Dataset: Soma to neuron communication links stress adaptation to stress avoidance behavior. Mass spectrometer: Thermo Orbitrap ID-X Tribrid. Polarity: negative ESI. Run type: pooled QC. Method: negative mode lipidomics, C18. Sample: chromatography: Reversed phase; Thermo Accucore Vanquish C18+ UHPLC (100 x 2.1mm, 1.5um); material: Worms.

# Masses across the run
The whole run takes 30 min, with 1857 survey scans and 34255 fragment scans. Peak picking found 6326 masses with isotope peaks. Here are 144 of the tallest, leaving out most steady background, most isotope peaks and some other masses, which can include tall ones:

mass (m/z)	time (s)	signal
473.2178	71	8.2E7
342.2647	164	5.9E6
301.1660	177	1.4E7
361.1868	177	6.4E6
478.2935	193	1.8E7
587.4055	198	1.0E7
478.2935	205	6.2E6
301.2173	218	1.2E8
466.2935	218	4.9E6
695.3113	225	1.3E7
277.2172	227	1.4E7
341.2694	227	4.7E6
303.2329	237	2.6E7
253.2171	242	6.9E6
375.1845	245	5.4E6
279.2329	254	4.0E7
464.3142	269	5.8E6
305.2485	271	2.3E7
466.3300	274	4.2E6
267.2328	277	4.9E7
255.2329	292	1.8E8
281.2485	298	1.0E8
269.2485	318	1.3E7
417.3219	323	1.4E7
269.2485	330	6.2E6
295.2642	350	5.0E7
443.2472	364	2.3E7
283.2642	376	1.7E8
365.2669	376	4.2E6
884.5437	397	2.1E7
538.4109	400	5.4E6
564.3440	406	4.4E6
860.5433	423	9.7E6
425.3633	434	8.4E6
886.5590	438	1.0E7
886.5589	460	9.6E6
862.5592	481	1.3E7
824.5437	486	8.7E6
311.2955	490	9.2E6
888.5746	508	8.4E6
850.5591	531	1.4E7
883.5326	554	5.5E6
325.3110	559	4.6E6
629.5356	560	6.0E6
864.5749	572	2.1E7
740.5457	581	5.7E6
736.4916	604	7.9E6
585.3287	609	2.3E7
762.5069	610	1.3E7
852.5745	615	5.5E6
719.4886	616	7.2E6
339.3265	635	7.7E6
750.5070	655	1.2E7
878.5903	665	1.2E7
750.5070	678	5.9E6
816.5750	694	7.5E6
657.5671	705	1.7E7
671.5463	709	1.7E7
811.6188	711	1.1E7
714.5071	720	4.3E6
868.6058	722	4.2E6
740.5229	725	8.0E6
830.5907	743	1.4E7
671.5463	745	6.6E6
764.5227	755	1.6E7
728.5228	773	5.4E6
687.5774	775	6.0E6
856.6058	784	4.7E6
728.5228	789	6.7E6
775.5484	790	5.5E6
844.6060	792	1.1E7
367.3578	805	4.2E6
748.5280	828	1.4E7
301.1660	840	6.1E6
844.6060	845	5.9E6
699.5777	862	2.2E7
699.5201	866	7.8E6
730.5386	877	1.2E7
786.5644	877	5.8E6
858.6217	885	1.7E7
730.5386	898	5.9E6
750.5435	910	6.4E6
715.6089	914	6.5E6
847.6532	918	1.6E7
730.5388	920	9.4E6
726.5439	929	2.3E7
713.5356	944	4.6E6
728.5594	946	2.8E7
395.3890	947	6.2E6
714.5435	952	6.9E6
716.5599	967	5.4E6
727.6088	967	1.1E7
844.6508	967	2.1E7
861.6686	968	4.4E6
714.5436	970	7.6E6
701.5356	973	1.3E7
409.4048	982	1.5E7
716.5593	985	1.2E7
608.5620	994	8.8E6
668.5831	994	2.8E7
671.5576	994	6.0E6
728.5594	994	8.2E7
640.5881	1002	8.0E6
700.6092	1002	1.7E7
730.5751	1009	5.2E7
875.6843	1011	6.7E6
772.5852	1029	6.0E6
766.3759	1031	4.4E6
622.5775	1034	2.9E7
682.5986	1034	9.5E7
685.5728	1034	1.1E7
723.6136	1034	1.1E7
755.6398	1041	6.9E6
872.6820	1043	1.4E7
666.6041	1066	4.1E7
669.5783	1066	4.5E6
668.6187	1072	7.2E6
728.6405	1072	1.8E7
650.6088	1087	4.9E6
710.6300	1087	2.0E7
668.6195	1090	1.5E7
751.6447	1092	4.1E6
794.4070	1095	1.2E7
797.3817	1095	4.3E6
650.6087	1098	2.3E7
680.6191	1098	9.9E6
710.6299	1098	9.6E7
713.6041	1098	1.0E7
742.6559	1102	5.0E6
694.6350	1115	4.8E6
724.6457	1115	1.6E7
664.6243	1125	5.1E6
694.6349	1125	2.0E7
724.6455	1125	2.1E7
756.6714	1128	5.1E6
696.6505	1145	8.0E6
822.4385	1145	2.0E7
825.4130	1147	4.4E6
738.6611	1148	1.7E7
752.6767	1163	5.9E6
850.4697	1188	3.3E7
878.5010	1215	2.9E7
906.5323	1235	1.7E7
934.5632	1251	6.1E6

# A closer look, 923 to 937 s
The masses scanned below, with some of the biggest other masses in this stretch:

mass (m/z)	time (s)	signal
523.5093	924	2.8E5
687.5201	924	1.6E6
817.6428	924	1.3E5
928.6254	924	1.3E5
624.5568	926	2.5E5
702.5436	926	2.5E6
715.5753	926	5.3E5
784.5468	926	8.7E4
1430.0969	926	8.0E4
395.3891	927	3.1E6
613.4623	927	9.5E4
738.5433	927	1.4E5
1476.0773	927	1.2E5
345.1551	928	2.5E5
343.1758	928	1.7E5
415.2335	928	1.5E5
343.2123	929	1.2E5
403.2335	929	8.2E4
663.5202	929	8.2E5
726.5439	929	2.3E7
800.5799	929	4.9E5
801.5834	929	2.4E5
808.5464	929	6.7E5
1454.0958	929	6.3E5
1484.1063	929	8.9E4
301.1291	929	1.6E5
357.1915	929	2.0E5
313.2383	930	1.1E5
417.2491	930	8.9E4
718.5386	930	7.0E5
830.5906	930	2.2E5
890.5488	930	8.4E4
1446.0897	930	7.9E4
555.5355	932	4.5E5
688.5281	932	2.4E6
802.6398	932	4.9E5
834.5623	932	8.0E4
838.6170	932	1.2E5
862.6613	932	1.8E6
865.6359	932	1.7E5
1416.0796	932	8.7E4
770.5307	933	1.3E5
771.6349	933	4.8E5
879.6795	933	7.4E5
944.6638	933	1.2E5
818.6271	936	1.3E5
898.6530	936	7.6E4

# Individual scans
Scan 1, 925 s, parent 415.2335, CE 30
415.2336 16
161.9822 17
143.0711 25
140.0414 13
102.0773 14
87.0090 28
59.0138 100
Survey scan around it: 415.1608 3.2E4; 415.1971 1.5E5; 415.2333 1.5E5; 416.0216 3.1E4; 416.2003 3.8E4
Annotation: The ion is C21H35O8-. Estimated probability 0.98.
Peak formulas, by exact mass:
415.2336 C21H35O8- precursor
143.0711 C7H11O3-
87.0090 C3H3O3-
59.0138 C2H3O2-

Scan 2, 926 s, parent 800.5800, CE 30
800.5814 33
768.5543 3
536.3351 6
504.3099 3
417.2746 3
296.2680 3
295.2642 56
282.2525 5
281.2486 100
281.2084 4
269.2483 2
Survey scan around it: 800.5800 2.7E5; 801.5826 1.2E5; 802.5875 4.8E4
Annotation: C44H83NO9P-; most likely C44H84NO9P as [M-H]-. No structure assigned. Estimated probability 0.93.
Peak formulas, by exact mass:
800.5814 C44H83NO9P- precursor
536.3351 C26H51NO8P-
295.2642 C19H35O2-
281.2486 C18H33O2-

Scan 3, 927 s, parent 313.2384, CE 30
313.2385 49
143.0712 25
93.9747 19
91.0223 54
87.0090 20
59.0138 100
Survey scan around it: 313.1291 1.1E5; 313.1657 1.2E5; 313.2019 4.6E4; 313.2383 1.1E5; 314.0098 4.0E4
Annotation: The ion is C18H33O4-. Estimated probability 0.91.
Peak formulas, by exact mass:
313.2385 C18H33O4- precursor
143.0712 C7H11O3-
87.0090 C3H3O3-
59.0138 C2H3O2-

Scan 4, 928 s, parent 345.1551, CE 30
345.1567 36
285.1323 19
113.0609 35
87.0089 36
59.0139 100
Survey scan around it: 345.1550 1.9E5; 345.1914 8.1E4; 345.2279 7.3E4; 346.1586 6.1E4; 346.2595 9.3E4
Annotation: The ion is C16H25O8-. Estimated probability 0.93.
Peak formulas, by exact mass:
345.1567 C16H25O8- precursor
113.0609 C6H9O2-
87.0089 C3H3O3-
59.0139 C2H3O2-

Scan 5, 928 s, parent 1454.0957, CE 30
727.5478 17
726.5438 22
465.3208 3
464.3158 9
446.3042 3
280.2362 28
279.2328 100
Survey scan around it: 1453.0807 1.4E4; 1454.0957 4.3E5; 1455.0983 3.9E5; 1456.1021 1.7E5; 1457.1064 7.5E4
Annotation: The ion is C82H155N2O14P2-. This ion alone may not settle the call. Estimated probability 0.97.
Peak formulas, by exact mass:
279.2328 C18H31O2-

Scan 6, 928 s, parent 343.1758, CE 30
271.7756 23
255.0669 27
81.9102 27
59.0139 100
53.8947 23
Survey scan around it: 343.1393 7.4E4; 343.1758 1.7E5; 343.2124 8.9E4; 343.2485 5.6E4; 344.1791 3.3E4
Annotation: The ion is C17H27O7-. Estimated probability 0.90.
Peak formulas, by exact mass:
59.0139 C2H3O2-

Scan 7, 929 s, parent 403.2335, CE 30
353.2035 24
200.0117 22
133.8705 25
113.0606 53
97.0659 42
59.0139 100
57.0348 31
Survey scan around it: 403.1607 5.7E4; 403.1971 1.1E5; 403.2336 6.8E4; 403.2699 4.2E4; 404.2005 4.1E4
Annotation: The ion is C20H35O8-. Estimated probability 0.98.
Peak formulas, by exact mass:
113.0606 C6H9O2-
97.0659 C6H9O-
59.0139 C2H3O2-
57.0348 C3H5O-

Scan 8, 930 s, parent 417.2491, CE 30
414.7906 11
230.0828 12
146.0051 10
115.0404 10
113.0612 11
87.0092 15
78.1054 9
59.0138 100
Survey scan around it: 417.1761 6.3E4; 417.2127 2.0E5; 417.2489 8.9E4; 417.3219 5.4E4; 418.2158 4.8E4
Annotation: The ion is C21H37O8-. Estimated probability 0.95.
Peak formulas, by exact mass:
115.0404 C5H7O3-
113.0612 C6H9O2-
87.0092 C3H3O3-
59.0138 C2H3O2-

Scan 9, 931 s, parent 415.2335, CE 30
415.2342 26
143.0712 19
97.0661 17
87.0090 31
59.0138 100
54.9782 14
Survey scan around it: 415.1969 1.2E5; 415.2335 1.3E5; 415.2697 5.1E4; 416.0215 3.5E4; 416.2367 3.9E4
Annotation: The ion is C21H35O8-. Estimated probability 0.98.
Peak formulas, by exact mass:
415.2342 C21H35O8- precursor
143.0712 C7H11O3-
97.0661 C6H9O-
87.0090 C3H3O3-
59.0138 C2H3O2-

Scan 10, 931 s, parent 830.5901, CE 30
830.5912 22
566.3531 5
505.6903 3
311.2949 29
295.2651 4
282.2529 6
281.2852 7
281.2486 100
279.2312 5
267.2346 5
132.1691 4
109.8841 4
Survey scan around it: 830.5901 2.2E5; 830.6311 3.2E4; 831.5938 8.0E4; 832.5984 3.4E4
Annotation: C45H85NO10P-; most likely C44H84NO8P as [M+HCOO]-. No structure assigned. A better scan would help confirm this. Estimated probability 0.70.
Peak formulas, by exact mass:
830.5912 C45H85NO10P- precursor
311.2949 C20H39O2-
295.2651 C19H35O2-
281.2852 C19H37O-
281.2486 C18H33O2-

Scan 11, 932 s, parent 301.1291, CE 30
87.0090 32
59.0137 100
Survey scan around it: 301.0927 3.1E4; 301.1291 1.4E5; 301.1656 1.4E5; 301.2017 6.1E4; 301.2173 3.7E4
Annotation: The ion is C14H21O7-. Estimated probability 0.90.
Peak formulas, by exact mass:
87.0090 C3H3O3-
59.0137 C2H3O2-

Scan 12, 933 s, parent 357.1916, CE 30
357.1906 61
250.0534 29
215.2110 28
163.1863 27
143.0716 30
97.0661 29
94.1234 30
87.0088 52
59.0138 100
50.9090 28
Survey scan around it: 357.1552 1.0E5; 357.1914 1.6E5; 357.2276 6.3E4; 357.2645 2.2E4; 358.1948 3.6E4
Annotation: The ion is C18H29O7-. Estimated probability 0.99.
Peak formulas, by exact mass:
357.1906 C18H29O7- precursor
143.0716 C7H11O3-
97.0661 C6H9O-
87.0088 C3H3O3-
59.0138 C2H3O2-

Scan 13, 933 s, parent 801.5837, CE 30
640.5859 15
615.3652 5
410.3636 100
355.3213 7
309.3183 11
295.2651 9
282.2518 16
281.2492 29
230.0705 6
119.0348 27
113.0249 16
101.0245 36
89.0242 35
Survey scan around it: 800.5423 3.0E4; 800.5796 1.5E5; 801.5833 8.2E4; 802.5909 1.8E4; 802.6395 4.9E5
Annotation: The ion is C44H83NO9P-. Estimated probability 0.90. Class: Glycerophospholipids. The selected precursor is its M+1 isotope peak.

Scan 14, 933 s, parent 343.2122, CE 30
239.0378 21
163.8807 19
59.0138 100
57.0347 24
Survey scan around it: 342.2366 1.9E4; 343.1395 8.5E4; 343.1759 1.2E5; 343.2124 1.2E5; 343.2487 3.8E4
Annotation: The ion is C18H31O6-. Estimated probability 0.95.
Peak formulas, by exact mass:
59.0138 C2H3O2-
57.0347 C3H5O-

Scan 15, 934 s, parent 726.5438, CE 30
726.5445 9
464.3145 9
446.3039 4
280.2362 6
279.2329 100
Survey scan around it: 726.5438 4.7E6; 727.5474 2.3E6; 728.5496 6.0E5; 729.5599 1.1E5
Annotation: C41H77NO7P-; most likely C41H78NO7P as [M-H]-. No structure assigned. Estimated probability 1.00.
Peak formulas, by exact mass:
726.5445 C41H77NO7P- precursor
464.3145 C23H47NO6P-
446.3039 C23H45NO5P-
279.2329 C18H31O2-

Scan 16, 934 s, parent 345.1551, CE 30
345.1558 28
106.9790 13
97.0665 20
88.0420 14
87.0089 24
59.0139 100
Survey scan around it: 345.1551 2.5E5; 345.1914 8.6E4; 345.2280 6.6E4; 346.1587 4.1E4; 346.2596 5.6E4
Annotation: The ion is C16H25O8-. Estimated probability 0.92.
Peak formulas, by exact mass:
345.1558 C16H25O8- precursor
97.0665 C6H9O-
87.0089 C3H3O3-
59.0139 C2H3O2-

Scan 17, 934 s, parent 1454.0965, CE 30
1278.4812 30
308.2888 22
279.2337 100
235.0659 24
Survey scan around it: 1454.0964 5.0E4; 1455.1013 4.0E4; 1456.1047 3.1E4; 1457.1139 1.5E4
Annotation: Appears at about the same time as scan 15, and together they fit one molecule, C41H78NO7P, as [M-H]- there and [2M-H]- here. [2M-H]- of PE O-36:3, C41H78NO7P. This ion alone may not settle the call. Estimated probability 0.90.
Peak formulas, by exact mass:
279.2337 C18H31O2-
235.0659 C9H17O3P2-

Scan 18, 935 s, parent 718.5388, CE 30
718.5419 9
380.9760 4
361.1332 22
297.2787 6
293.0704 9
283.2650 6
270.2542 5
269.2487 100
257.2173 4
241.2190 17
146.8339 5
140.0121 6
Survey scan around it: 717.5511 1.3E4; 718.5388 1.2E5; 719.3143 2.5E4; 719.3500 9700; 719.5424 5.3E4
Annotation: [M-H]- of PE 17:0_17:0, C39H78NO8P (rule-based lipid annotation).
Peak formulas, by exact mass:
718.5419 C39H77NO8P- precursor
283.2650 C18H35O2-
269.2487 C17H33O2-
140.0121 C2H7NO4P-

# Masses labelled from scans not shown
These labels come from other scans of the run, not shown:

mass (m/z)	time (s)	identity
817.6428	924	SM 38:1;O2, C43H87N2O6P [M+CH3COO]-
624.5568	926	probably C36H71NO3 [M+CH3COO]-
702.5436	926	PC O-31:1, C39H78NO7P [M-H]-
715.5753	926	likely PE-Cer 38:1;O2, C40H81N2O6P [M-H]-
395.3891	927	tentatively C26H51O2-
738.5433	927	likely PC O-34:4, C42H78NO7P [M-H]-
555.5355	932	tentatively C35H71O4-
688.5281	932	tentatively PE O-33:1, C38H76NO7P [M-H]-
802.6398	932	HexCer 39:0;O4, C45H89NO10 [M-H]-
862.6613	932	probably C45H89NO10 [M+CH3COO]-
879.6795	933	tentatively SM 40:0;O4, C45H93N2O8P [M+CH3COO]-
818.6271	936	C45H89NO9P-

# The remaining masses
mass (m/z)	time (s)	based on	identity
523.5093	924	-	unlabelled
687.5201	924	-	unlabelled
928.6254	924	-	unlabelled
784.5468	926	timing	probably [M-H+CH3COONa]- of the molecule that gives 702.5436 (PC O-31:1)
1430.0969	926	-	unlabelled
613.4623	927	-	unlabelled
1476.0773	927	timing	probably [2M+Na-2H]- of the molecule that gives 1454.0958 (likely PE O-36:3)
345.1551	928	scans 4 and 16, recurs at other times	C16H25O8- (perhaps background, or a peak's tail)
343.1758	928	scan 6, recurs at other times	C17H27O7- (perhaps background, or a peak's tail)
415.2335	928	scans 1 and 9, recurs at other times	C21H35O8- (perhaps background, or a peak's tail)
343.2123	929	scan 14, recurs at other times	C18H31O6- (perhaps background, or a peak's tail)
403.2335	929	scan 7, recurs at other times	C20H35O8- (perhaps background, or a peak's tail)
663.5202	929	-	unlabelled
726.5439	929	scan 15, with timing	probably [M-H]- of the molecule that gives 1454.0958 (likely PE O-36:3)
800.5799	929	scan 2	probably C44H84NO9P [M-H]-
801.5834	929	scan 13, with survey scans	probably an isotope peak of 800.5799
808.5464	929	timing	probably [M-H+CH3COONa]- of the molecule that gives 1454.0958 (likely PE O-36:3)
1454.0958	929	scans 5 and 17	likely PE O-36:3, C41H78NO7P [2M-H]-
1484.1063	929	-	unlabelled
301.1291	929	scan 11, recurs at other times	C14H21O7- (perhaps background, or a peak's tail)
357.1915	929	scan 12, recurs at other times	C18H29O7- (perhaps background, or a peak's tail)
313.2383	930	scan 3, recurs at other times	C18H33O4- (perhaps background, or a peak's tail)
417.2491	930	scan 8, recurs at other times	C21H37O8- (perhaps background, or a peak's tail)
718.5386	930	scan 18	PE 17:0_17:0, C39H78NO8P [M-H]-
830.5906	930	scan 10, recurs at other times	probably C44H84NO8P [M+HCOO]- (perhaps background, or a peak's tail)
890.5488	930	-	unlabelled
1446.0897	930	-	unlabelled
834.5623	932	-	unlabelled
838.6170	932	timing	probably [M+Cl]- of the molecule that gives 802.6398 (HexCer 39:0;O4)
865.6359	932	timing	probably [M+NO3]- of the molecule that gives 802.6398 (HexCer 39:0;O4)
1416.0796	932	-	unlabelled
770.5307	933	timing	probably [M-H+CH3COONa]- of the molecule that gives 688.5281 (tentatively PE O-33:1)
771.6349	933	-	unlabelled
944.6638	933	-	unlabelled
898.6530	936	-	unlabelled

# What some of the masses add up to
- At 926 s, 2 masses probably come from one molecule, PC O-31:1 (C39H78NO7P): 702.5436 [M-H]- and 784.5468 [M-H+CH3COONa]-.
- At 929 s, 4 masses probably come from one molecule, likely PE O-36:3 (C41H78NO7P): 1454.0958 [2M-H]-, 726.5439 [M-H]-, 808.5464 [M-H+CH3COONa]- and 1476.0773 [2M+Na-2H]-.
- At 932 s, 3 masses probably come from one molecule, HexCer 39:0;O4 (C45H89NO10): 802.6398 [M-H]-, 838.6170 [M+Cl]- and 865.6359 [M+NO3]-.
- At 932 s, 2 masses probably come from one molecule, tentatively PE O-33:1 (C38H76NO7P): 688.5281 [M-H]- and 770.5307 [M-H+CH3COONa]-.